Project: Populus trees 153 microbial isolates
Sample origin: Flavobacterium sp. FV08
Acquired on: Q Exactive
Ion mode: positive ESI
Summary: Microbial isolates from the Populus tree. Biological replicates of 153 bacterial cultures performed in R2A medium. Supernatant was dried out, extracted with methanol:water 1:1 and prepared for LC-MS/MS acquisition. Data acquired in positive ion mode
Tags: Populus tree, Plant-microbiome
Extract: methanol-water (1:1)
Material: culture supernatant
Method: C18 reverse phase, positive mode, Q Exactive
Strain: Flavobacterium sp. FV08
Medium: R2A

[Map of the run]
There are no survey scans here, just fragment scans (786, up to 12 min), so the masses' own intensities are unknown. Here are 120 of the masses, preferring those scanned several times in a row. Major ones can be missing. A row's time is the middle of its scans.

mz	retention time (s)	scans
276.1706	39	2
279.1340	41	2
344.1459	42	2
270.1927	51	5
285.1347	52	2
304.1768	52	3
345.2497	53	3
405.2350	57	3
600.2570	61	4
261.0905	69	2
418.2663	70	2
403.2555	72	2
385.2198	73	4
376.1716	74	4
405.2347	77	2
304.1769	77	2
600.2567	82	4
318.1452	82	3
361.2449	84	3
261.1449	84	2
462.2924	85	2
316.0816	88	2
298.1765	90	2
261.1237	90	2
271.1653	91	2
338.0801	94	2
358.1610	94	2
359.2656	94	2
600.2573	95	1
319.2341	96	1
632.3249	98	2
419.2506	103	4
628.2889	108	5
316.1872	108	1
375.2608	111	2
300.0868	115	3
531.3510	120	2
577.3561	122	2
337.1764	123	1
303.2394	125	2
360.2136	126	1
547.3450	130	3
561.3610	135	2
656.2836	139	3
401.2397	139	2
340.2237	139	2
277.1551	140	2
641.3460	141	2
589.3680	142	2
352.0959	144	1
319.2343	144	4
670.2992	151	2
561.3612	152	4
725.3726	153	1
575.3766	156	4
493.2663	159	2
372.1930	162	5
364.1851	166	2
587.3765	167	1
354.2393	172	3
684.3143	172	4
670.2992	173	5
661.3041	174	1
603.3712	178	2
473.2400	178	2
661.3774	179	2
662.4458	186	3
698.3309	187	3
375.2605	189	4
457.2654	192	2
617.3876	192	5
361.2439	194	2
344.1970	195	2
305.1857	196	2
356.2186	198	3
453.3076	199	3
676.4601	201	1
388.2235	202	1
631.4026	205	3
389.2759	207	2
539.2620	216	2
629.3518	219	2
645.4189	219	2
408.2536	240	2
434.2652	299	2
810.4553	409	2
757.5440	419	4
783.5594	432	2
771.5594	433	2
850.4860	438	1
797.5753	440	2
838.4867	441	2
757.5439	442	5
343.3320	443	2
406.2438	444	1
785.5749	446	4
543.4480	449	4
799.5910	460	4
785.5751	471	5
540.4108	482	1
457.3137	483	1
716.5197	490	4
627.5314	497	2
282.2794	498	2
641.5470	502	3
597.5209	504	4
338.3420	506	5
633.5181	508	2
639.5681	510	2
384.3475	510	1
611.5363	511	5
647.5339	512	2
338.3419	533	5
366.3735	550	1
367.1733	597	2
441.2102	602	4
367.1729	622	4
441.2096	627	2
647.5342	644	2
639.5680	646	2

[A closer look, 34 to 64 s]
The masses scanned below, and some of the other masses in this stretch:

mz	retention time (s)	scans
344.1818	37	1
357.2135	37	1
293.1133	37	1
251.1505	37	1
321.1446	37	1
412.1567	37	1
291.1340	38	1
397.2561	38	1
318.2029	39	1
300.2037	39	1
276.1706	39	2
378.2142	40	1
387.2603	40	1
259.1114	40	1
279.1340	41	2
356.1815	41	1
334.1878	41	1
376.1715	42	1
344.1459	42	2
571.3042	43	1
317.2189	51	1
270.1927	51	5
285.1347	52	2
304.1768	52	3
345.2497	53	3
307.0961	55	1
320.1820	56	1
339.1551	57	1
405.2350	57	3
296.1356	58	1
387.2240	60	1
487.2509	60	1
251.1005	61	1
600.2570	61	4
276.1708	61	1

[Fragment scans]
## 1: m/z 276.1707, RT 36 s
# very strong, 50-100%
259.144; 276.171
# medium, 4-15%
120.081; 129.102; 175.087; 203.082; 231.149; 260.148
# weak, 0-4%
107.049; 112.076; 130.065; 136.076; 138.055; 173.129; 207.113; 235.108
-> Likely formula C15H21N3O2 ([M+H]+, ion C15H22N3O2+). Confidence 0.72. Likely class: Carboxylic acids and derivatives.
Structure candidates for C15H21N3O2 [M+H]+, most likely first: 3-(4-aminobutyl)-6-benzylpiperazine-2,5-dione, NCCCCC1NC(=O)C(Cc2ccccc2)NC1=O, p=0.39; not listed, p=0.61
Annotated peaks: m/z 120.081 C8H10N+; m/z 129.102 C6H13N2O+; m/z 175.087 C10H11N2O+; m/z 203.082 C11H11N2O2+ (C4H11N lost); m/z 231.149 C14H19N2O+ (CH3NO lost); m/z 259.144 C15H19N2O2+ (NH3 lost); m/z 276.171 C15H22N3O2+ (precursor)

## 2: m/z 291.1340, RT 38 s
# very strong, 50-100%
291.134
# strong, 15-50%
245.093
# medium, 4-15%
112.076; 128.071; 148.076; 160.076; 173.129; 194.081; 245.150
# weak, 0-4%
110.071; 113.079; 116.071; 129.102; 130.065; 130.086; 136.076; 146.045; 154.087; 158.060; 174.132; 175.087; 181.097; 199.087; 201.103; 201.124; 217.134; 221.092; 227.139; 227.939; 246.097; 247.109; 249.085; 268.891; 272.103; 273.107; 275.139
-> Likely formula C15H18N2O4 ([M+H]+, ion C15H19N2O4+). This scan alone may not settle the call. Confidence 0.85.
Structure candidates for C15H18N2O4 [M+H]+, most likely first: 2-(butanoylamino)-3-(5-hydroxy-1H-indol-3-yl)propanoic acid, CCCC(=O)NC(Cc1c[nH]c2ccc(O)cc12)C(=O)O, p=0.23; not listed, p=0.77
Annotated peaks: m/z 112.076 C6H10NO+; m/z 116.071 C5H10NO2+; m/z 128.071 C6H10NO2+; m/z 129.102 C6H13N2O+; m/z 130.065 C9H8N+; m/z 130.086 C6H12NO2+; m/z 136.076 C8H10NO+; m/z 146.045 C5H8NO4+; m/z 148.076 C9H10NO+; m/z 154.087 C8H12NO2+; m/z 158.060 C10H8NO+; m/z 160.076 C10H10NO+; m/z 175.087 C10H11N2O+; m/z 181.097 C9H13N2O2+; m/z 194.081 C10H12NO3+ (C5H7NO lost); m/z 199.087 C12H11N2O+ (C3H8O3 lost); m/z 201.103 C12H13N2O+ (C3H6O3 lost); m/z 217.134 C13H17N2O+ (C2H2O3 lost); m/z 221.092 C11H13N2O3+ (C4H6O lost); m/z 245.093 C13H13N2O3+ (C2H6O lost); m/z 247.109 C13H15N2O3+ (C2H4O lost); m/z 291.134 C15H19N2O4+ (precursor)

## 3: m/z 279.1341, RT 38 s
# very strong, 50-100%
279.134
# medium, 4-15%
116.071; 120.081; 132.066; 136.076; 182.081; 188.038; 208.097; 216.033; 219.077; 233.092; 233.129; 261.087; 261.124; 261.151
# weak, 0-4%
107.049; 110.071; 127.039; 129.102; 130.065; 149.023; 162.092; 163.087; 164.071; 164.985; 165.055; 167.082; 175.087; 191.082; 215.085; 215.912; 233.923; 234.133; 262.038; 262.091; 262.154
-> Likely formula C14H18N2O4 ([M+H]+, ion C14H19N2O4+). Confidence 0.97. Likely class: Carboxylic acids and derivatives.
Structure candidates for C14H18N2O4 [M+H]+, most likely first: prolyltyrosine, O=C(O)C(Cc1ccc(O)cc1)NC(=O)C1CCCN1, p=0.43; not listed, p=0.57
Annotated peaks: m/z 107.049 C7H7O+; m/z 116.071 C5H10NO2+; m/z 120.081 C8H10N+; m/z 127.039 C6H7O3+; m/z 129.102 C6H13N2O+; m/z 130.065 C9H8N+; m/z 132.066 C5H10NO3+; m/z 136.076 C8H10NO+; m/z 149.023 C8H5O3+; m/z 162.092 C10H12NO+; m/z 163.087 C9H11N2O+; m/z 164.071 C9H10NO2+; m/z 165.055 C9H9O3+; m/z 167.082 C8H11N2O2+; m/z 175.087 C10H11N2O+; m/z 182.081 C9H12NO3+ (C5H7NO lost); m/z 191.082 C10H11N2O2+ (C4H8O2 lost); m/z 208.097 C11H14NO3+ (C3H5NO lost); m/z 219.077 C11H11N2O3+ (C3H8O lost); m/z 233.092 C12H13N2O3+ (C2H6O lost); m/z 233.129 C13H17N2O2+ (CH2O2 lost); m/z 261.124 C14H17N2O3+ (H2O lost); m/z 279.134 C14H19N2O4+ (precursor)

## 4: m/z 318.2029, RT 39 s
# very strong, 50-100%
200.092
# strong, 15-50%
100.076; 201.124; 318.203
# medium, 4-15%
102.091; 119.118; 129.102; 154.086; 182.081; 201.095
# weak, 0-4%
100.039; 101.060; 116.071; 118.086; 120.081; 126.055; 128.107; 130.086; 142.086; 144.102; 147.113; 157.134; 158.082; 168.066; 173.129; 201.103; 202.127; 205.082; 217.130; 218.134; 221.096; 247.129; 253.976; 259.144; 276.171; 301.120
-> Likely formula C14H27N3O5 ([M+H]+, ion C14H28N3O5+). Confidence 0.87.
Structure candidates for C14H27N3O5 [M+H]+, most likely first: NCCCCCN(O)C(=O)CCC(=O)NCCCCC(=O)O (in silico), p=0.13; CC(C)C(NC(=O)CCC(=O)N(O)CCCCCN)C(=O)O (in silico), p=0.03; not listed, p=0.84
Annotated peaks: m/z 100.076 C5H10NO+; m/z 102.091 C5H12NO+; m/z 119.118 C5H15N2O+; m/z 129.102 C6H13N2O+; m/z 154.086 C8H12NO2+; m/z 200.092 C9H14NO4+; m/z 201.124 C9H17N2O3+; m/z 318.203 C14H28N3O5+ (precursor)

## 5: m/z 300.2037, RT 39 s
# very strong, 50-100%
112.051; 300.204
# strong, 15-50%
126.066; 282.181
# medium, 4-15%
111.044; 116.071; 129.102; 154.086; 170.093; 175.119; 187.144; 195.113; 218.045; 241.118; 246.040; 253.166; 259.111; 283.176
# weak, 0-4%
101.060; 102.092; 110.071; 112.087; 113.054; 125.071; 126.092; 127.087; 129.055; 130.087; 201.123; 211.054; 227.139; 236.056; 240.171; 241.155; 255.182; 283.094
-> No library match. Ranked ion formulas (unconfirmed): C13H26N5O3+, score 0.45. By mass alone: 170.093 C7H12N3O2+, 126.066 C5H8N3O+, 112.051 C4H6N3O+.

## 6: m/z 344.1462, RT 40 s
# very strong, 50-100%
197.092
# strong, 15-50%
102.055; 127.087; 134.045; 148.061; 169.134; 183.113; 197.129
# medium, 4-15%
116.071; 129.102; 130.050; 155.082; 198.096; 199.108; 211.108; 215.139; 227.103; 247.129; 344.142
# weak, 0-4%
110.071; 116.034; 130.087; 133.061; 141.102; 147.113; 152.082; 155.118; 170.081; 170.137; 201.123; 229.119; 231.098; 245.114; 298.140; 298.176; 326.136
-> Likely formula C14H21N3O7 ([M+H]+, ion C14H22N3O7+). Confidence 0.96.
Annotated peaks: m/z 102.055 C4H8NO2+; m/z 116.071 C5H10NO2+; m/z 127.087 C6H11N2O+; m/z 129.102 C6H13N2O+; m/z 130.050 C5H8NO3+; m/z 134.045 C4H8NO4+; m/z 148.061 C5H10NO4+; m/z 155.082 C7H11N2O2+; m/z 169.134 C9H17N2O+; m/z 183.113 C9H15N2O2+; m/z 197.092 C9H13N2O3+; m/z 197.129 C10H17N2O2+; m/z 199.108 C9H15N2O3+; m/z 211.108 C10H15N2O3+; m/z 215.139 C10H19N2O3+; m/z 227.103 C10H15N2O4+; m/z 247.129 C10H19N2O5+ (C4H3NO2 lost)

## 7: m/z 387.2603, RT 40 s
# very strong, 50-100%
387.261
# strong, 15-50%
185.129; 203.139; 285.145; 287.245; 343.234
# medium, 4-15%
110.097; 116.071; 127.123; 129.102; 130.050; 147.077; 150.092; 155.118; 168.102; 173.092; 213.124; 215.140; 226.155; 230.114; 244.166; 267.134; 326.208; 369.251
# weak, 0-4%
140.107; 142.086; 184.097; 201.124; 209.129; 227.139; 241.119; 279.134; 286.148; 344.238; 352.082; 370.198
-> Tentatively NCCCCCNC(=O)CCC(=O)NCCCCCNC(=O)CCC(=O)O (C18H34N4O5, [M+H]+). Confidence 0.51.
Structure candidates for C18H34N4O5 [M+H]+, most likely first: NCCCCCNC(=O)CCC(=O)NCCCCCNC(=O)CCC(=O)O, p=0.51; not listed, p=0.49
Annotated peaks: m/z 110.097 C7H12N+; m/z 116.071 C5H10NO2+; m/z 127.123 C7H15N2+; m/z 129.102 C6H13N2O+; m/z 130.050 C5H8NO3+; m/z 140.107 C8H14NO+; m/z 142.086 C7H12NO2+; m/z 147.077 C5H11N2O3+; m/z 150.092 C9H12NO+; m/z 155.118 C8H15N2O+; m/z 168.102 C9H14NO2+; m/z 173.092 C7H13N2O3+; m/z 184.097 C9H14NO3+; m/z 185.129 C9H17N2O2+; m/z 201.124 C9H17N2O3+; m/z 203.139 C9H19N2O3+; m/z 209.129 C11H17N2O2+; m/z 213.124 C10H17N2O3+; m/z 215.140 C10H19N2O3+; m/z 226.155 C11H20N3O2+; m/z 227.139 C11H19N2O3+; m/z 230.114 C9H16N3O4+; m/z 241.119 C11H17N2O4+; m/z 244.166 C11H22N3O3+; m/z 285.145 C13H21N2O5+; m/z 287.245 C14H31N4O2+; m/z 326.208 C16H28N3O4+ (C2H7NO lost); m/z 343.234 C16H31N4O4+ (C2H4O lost); m/z 369.251 C18H33N4O4+ (H2O lost); m/z 387.261 C18H35N4O5+ (precursor)

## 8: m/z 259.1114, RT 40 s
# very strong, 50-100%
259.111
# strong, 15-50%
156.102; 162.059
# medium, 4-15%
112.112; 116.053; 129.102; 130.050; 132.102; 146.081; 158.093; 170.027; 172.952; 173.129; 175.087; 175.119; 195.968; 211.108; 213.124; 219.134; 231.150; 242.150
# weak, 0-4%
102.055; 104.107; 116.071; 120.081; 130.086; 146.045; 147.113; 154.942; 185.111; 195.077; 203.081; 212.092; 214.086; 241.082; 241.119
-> Tentative composition C11H19N2O3S+. This spectrum alone may not be enough to confirm it. Confidence 0.68.
Structure candidates for C11H18N2O3S [M+H]+, most likely first: COC(=O)CCCCC1SCC2NC(=O)NC21, p=0.39; not listed, p=0.61
Annotated peaks: m/z 102.055 C4H8NO2+; m/z 104.107 C5H14NO+; m/z 112.112 C7H14N+; m/z 116.053 C5H10NS+; m/z 116.071 C5H10NO2+; m/z 120.081 C8H10N+; m/z 129.102 C6H13N2O+; m/z 130.050 C5H8NO3+; m/z 130.086 C6H12NO2+; m/z 132.102 C6H14NO2+; m/z 146.081 C6H12NO3+; m/z 147.113 C6H15N2O2+; m/z 156.102 C8H14NO2+; m/z 162.059 C6H12NO2S+ (C5H7NO lost); m/z 170.027 C7H8NO2S+ (C4H11NO lost); m/z 173.129 C8H17N2O2+ (C3H2OS lost); m/z 175.087 C10H11N2O+; m/z 185.111 C9H17N2S+ (C2H2O3 lost); m/z 195.077 C9H11N2O3+; m/z 211.108 C10H15N2O3+ (CH4S lost); m/z 213.124 C10H17N2O3+ (CH2S lost); m/z 259.111 C11H19N2O3S+ (precursor)

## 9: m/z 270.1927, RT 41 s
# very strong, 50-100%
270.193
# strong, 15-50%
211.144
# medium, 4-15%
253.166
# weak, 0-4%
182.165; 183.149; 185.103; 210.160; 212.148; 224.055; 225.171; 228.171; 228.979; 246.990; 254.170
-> Likely formula C12H23N5O2 ([M+H]+, ion C12H24N5O2+). Confidence 0.99. Likely class: Carboxylic acids and derivatives.
Structure candidates for C12H23N5O2 [M+H]+, most likely first: cyclo(L-Leu-Arg), CC(C)CC1NC(=O)C(CCCNC(=N)N)NC1=O, p=0.43; CCC(C)C1NC(=O)C(CCCNC(=N)N)NC1=O (in silico), p=0.04; not listed, p=0.53
Annotated peaks: m/z 183.149 C10H19N2O+ (C2H5N3O lost); m/z 210.160 C11H20N3O+ (CH4N2O lost); m/z 211.144 C11H19N2O2+ (CH5N3 lost); m/z 253.166 C12H21N4O2+ (NH3 lost); m/z 270.193 C12H24N5O2+ (precursor)

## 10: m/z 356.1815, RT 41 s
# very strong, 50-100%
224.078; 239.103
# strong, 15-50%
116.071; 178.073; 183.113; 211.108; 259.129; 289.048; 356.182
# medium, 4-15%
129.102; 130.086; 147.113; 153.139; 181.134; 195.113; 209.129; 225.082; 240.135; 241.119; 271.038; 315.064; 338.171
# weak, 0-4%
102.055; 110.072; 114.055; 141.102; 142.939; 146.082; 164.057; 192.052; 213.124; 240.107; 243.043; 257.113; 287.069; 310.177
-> Likely formula C16H25N3O6 ([M+H]+, ion C16H26N3O6+). Confidence 0.98.
Annotated peaks: m/z 116.071 C5H10NO2+; m/z 129.102 C6H13N2O+; m/z 130.086 C6H12NO2+; m/z 147.113 C6H15N2O2+; m/z 153.139 C9H17N2+; m/z 181.134 C10H17N2O+; m/z 183.113 C9H15N2O2+; m/z 195.113 C10H15N2O2+; m/z 209.129 C11H17N2O2+; m/z 211.108 C10H15N2O3+; m/z 239.103 C11H15N2O4+; m/z 240.135 C11H18N3O3+; m/z 241.119 C11H17N2O4+; m/z 259.129 C11H19N2O5+ (C5H7NO lost); m/z 338.171 C16H24N3O5+ (H2O lost); m/z 356.182 C16H26N3O6+ (precursor)

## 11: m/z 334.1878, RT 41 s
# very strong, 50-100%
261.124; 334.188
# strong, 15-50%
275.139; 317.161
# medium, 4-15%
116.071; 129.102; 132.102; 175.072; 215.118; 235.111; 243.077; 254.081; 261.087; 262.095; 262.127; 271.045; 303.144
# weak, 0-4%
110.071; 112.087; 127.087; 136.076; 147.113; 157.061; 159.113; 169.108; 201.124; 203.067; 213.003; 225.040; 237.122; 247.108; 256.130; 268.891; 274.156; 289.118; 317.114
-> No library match. Ranked ion formulas (unconfirmed): C16H24N5O3+, score 0.61. The first would be C16H23N5O3 as [M+H]+. Under C16H24N5O3+: assigned ions: 317.161 C16H21N4O3+, 275.139 C15H19N2O3+, 274.156 C15H20N3O2+, 261.124 C14H17N2O3+, 247.108 C13H15N2O3+, 215.118 C13H15N2O+, 201.124 C9H17N2O3+, 169.108 C7H13N4O+, 159.113 C7H15N2O2+, 157.061 C6H9N2O3+, 147.113 C6H15N2O2+, 136.076 C8H10NO+, 132.102 C6H14NO2+, 129.102 C6H13N2O+, 127.087 C6H11N2O+, 116.071 C5H10NO2+, 112.087 C5H10N3+, 110.071 C5H8N3+. Mass differences fit NH3 to 317.161.

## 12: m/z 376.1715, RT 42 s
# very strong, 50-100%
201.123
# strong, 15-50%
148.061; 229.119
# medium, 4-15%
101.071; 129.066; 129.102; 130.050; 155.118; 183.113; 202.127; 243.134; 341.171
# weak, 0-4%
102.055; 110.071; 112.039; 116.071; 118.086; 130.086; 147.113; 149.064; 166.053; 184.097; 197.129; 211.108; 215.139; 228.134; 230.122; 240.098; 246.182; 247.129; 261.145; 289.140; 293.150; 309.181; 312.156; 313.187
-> Likely formula C15H25N3O8 ([M+H]+, ion C15H26N3O8+). Confidence 0.90.
Structure candidates for C15H25N3O8 [M+H]+, most likely first: Asp-Ile-Glu, CCC(C)C(NC(=O)C(N)CC(=O)O)C(=O)NC(CCC(=O)O)C(=O)O, p=0.11; Asp-Leu-Glu, CC(C)CC(NC(=O)C(N)CC(=O)O)C(=O)NC(CCC(=O)O)C(=O)O, p=0.09; CC(C)CC(NC(=O)CC(N)C(=O)O)C(=O)NC(CCC(=O)O)C(=O)O (in silico), p=0.04; not listed, p=0.76
Annotated peaks: m/z 101.071 C4H9N2O+; m/z 129.066 C5H9N2O2+; m/z 129.102 C6H13N2O+; m/z 130.050 C5H8NO3+; m/z 148.061 C5H10NO4+; m/z 155.118 C8H15N2O+; m/z 183.113 C9H15N2O2+; m/z 201.123 C9H17N2O3+; m/z 229.119 C10H17N2O4+; m/z 243.134 C11H19N2O4+

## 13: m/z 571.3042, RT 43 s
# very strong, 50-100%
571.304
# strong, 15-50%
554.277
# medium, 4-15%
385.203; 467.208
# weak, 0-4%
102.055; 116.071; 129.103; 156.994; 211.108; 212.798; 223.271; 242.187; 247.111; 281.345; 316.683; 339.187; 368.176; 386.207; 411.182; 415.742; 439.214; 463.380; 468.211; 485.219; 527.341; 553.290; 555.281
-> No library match. No confident formula. By mass alone: 116.071 C5H10NO2+.

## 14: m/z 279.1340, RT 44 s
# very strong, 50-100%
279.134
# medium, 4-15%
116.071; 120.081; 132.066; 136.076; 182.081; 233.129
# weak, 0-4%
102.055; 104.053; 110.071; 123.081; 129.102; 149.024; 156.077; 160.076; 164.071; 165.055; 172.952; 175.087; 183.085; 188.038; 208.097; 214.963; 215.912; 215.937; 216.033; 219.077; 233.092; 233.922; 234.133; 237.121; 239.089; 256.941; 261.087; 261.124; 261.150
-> [M+H]+ of C14H18N2O4; a weak lead is prolyltyrosine, O=C(O)C(Cc1ccc(O)cc1)NC(=O)C1CCCN1 or something close to it. Confidence 0.50. Likely class: Carboxylic acids and derivatives.
Structure candidates for C14H18N2O4 [M+H]+, most likely first: prolyltyrosine, O=C(O)C(Cc1ccc(O)cc1)NC(=O)C1CCCN1, p=0.29; not listed, p=0.71
Annotated peaks: m/z 102.055 C4H8NO2+; m/z 116.071 C5H10NO2+; m/z 120.081 C8H10N+; m/z 123.081 C8H11O+; m/z 129.102 C6H13N2O+; m/z 132.066 C5H10NO3+; m/z 136.076 C8H10NO+; m/z 149.024 C8H5O3+; m/z 160.076 C10H10NO+; m/z 164.071 C9H10NO2+; m/z 165.055 C9H9O3+; m/z 175.087 C10H11N2O+; m/z 182.081 C9H12NO3+ (C5H7NO lost); m/z 208.097 C11H14NO3+ (C3H5NO lost); m/z 219.077 C11H11N2O3+ (C3H8O lost); m/z 233.092 C12H13N2O3+ (C2H6O lost); m/z 233.129 C13H17N2O2+ (CH2O2 lost); m/z 261.124 C14H17N2O3+ (H2O lost); m/z 279.134 C14H19N2O4+ (precursor)

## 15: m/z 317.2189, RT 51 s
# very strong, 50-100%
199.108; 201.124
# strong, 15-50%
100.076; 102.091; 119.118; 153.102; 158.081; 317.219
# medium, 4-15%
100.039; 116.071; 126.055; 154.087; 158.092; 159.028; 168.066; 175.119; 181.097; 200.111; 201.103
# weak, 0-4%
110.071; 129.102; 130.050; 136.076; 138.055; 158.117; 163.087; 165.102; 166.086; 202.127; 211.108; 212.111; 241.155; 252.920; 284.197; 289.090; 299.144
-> Likely formula C14H28N4O4 ([M+H]+, ion C14H29N4O4+). Confidence 0.86.
Structure candidates for C14H28N4O4 [M+H]+, most likely first: NCCCCCN(O)C(=O)CCC(=O)NCCCCC=NO (in silico), p=0.22; not listed, p=0.78
Annotated peaks: m/z 100.039 C4H6NO2+; m/z 100.076 C5H10NO+; m/z 102.091 C5H12NO+; m/z 116.071 C5H10NO2+; m/z 119.118 C5H15N2O+; m/z 126.055 C6H8NO2+; m/z 153.102 C8H13N2O+; m/z 154.087 C8H12NO2+; m/z 158.081 C7H12NO3+; m/z 158.092 C6H12N3O2+; m/z 168.066 C8H10NO3+; m/z 175.119 C6H15N4O2+; m/z 199.108 C9H15N2O3+; m/z 201.124 C9H17N2O3+; m/z 317.219 C14H29N4O4+ (precursor)

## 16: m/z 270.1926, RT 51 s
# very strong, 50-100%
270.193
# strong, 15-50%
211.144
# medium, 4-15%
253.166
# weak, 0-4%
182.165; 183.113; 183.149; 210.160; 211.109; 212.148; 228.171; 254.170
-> Likely formula C12H23N5O2 ([M+H]+, ion C12H24N5O2+). Confidence 0.99. Likely class: Carboxylic acids and derivatives.
Structure candidates for C12H23N5O2 [M+H]+, most likely first: cyclo(L-Leu-Arg), CC(C)CC1NC(=O)C(CCCNC(=N)N)NC1=O, p=0.43; CCC(C)C1NC(=O)C(CCCNC(=N)N)NC1=O (in silico), p=0.04; not listed, p=0.53
Annotated peaks: m/z 183.149 C10H19N2O+ (C2H5N3O lost); m/z 210.160 C11H20N3O+ (CH4N2O lost); m/z 211.144 C11H19N2O2+ (CH5N3 lost); m/z 253.166 C12H21N4O2+ (NH3 lost); m/z 270.193 C12H24N5O2+ (precursor)

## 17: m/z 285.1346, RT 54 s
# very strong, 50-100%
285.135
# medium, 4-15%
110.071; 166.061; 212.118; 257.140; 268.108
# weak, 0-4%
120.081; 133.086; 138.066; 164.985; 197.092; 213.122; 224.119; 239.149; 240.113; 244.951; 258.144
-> [M+H]+ of C15H16N4O2; a weak lead is CYCLO(-HIS-PHE), O=C1NC(Cc2cnc[nH]2)C(=O)NC1Cc1ccccc1 or something close to it. Confidence 0.65. Likely class: Carboxylic acids and derivatives.
Annotated peaks: m/z 110.071 C5H8N3+; m/z 120.081 C8H10N+; m/z 138.066 C6H8N3O+; m/z 166.061 C7H8N3O2+; m/z 212.118 C13H14N3+ (C2H3NO2 lost); m/z 224.119 C14H14N3+ (CH3NO2 lost); m/z 240.113 C14H14N3O+ (CH3NO lost); m/z 257.140 C14H17N4O+ (CO lost); m/z 268.108 C15H14N3O2+ (NH3 lost); m/z 285.135 C15H17N4O2+ (precursor)

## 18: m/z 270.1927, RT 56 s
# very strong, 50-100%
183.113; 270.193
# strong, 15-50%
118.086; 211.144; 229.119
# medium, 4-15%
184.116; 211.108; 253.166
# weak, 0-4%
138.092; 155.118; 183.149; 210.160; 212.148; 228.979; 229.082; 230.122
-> Likely formula C12H23N5O2 ([M+H]+, ion C12H24N5O2+). Confidence 0.96. Likely class: Carboxylic acids and derivatives.
Structure candidates for C12H23N5O2 [M+H]+, most likely first: cyclo(L-Leu-Arg), CC(C)CC1NC(=O)C(CCCNC(=N)N)NC1=O, p=0.50; CCC(C)C1NC(=O)C(CCCNC(=N)N)NC1=O (in silico), p=0.06; not listed, p=0.44
Annotated peaks: m/z 118.086 C5H12NO2+; m/z 183.113 C9H15N2O2+ (C3H9N3 lost); m/z 211.144 C11H19N2O2+ (CH5N3 lost); m/z 253.166 C12H21N4O2+ (NH3 lost); m/z 270.193 C12H24N5O2+ (precursor)

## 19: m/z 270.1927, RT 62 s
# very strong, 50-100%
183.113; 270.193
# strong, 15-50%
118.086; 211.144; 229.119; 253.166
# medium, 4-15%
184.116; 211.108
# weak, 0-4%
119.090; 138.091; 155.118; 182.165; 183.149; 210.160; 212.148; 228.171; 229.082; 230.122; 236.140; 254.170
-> Likely formula C12H23N5O2 ([M+H]+, ion C12H24N5O2+). Confidence 0.96. Likely class: Carboxylic acids and derivatives.
Structure candidates for C12H23N5O2 [M+H]+, most likely first: cyclo(L-Leu-Arg), CC(C)CC1NC(=O)C(CCCNC(=N)N)NC1=O, p=0.50; CCC(C)C1NC(=O)C(CCCNC(=N)N)NC1=O (in silico), p=0.06; not listed, p=0.44
Annotated peaks: m/z 118.086 C5H12NO2+; m/z 183.113 C9H15N2O2+ (C3H9N3 lost); m/z 183.149 C10H19N2O+ (C2H5N3O lost); m/z 210.160 C11H20N3O+ (CH4N2O lost); m/z 211.144 C11H19N2O2+ (CH5N3 lost); m/z 253.166 C12H21N4O2+ (NH3 lost); m/z 270.193 C12H24N5O2+ (precursor)

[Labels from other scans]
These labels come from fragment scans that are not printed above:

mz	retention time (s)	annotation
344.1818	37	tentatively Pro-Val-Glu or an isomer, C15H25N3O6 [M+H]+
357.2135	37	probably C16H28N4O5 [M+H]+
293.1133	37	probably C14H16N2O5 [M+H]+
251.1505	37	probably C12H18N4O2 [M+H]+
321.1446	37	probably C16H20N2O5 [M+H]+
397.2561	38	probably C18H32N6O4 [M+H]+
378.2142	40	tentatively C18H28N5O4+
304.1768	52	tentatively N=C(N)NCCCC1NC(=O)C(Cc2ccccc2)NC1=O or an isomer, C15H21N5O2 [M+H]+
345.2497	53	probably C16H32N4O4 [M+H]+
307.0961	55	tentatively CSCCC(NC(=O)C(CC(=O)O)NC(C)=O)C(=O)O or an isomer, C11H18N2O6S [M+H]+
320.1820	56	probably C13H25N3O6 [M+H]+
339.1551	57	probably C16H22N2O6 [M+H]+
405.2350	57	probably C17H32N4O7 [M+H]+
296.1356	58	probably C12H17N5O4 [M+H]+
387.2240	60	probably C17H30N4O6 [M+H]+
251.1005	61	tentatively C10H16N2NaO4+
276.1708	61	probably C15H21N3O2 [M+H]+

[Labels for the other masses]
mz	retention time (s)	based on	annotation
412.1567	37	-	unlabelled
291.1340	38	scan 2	probably C15H18N2O4 [M+H]+
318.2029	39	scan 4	probably C14H27N3O5 [M+H]+
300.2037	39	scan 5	unlabelled
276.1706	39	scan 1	probably C15H21N3O2 [M+H]+
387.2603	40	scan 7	tentatively NCCCCCNC(=O)CCC(=O)NCCCCCNC(=O)CCC(=O)O, C18H34N4O5 [M+H]+
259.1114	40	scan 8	tentatively C11H19N2O3S+
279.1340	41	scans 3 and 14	tentatively prolyltyrosine or an isomer, C14H18N2O4 [M+H]+
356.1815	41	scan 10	probably C16H25N3O6 [M+H]+
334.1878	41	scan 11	unlabelled
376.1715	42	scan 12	probably C15H25N3O8 [M+H]+
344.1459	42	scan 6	probably C14H21N3O7 [M+H]+
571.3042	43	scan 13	unlabelled
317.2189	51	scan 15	probably C14H28N4O4 [M+H]+
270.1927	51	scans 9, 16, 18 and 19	probably C12H23N5O2 [M+H]+
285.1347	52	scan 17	tentatively CYCLO(-HIS-PHE) or an isomer, C15H16N4O2 [M+H]+
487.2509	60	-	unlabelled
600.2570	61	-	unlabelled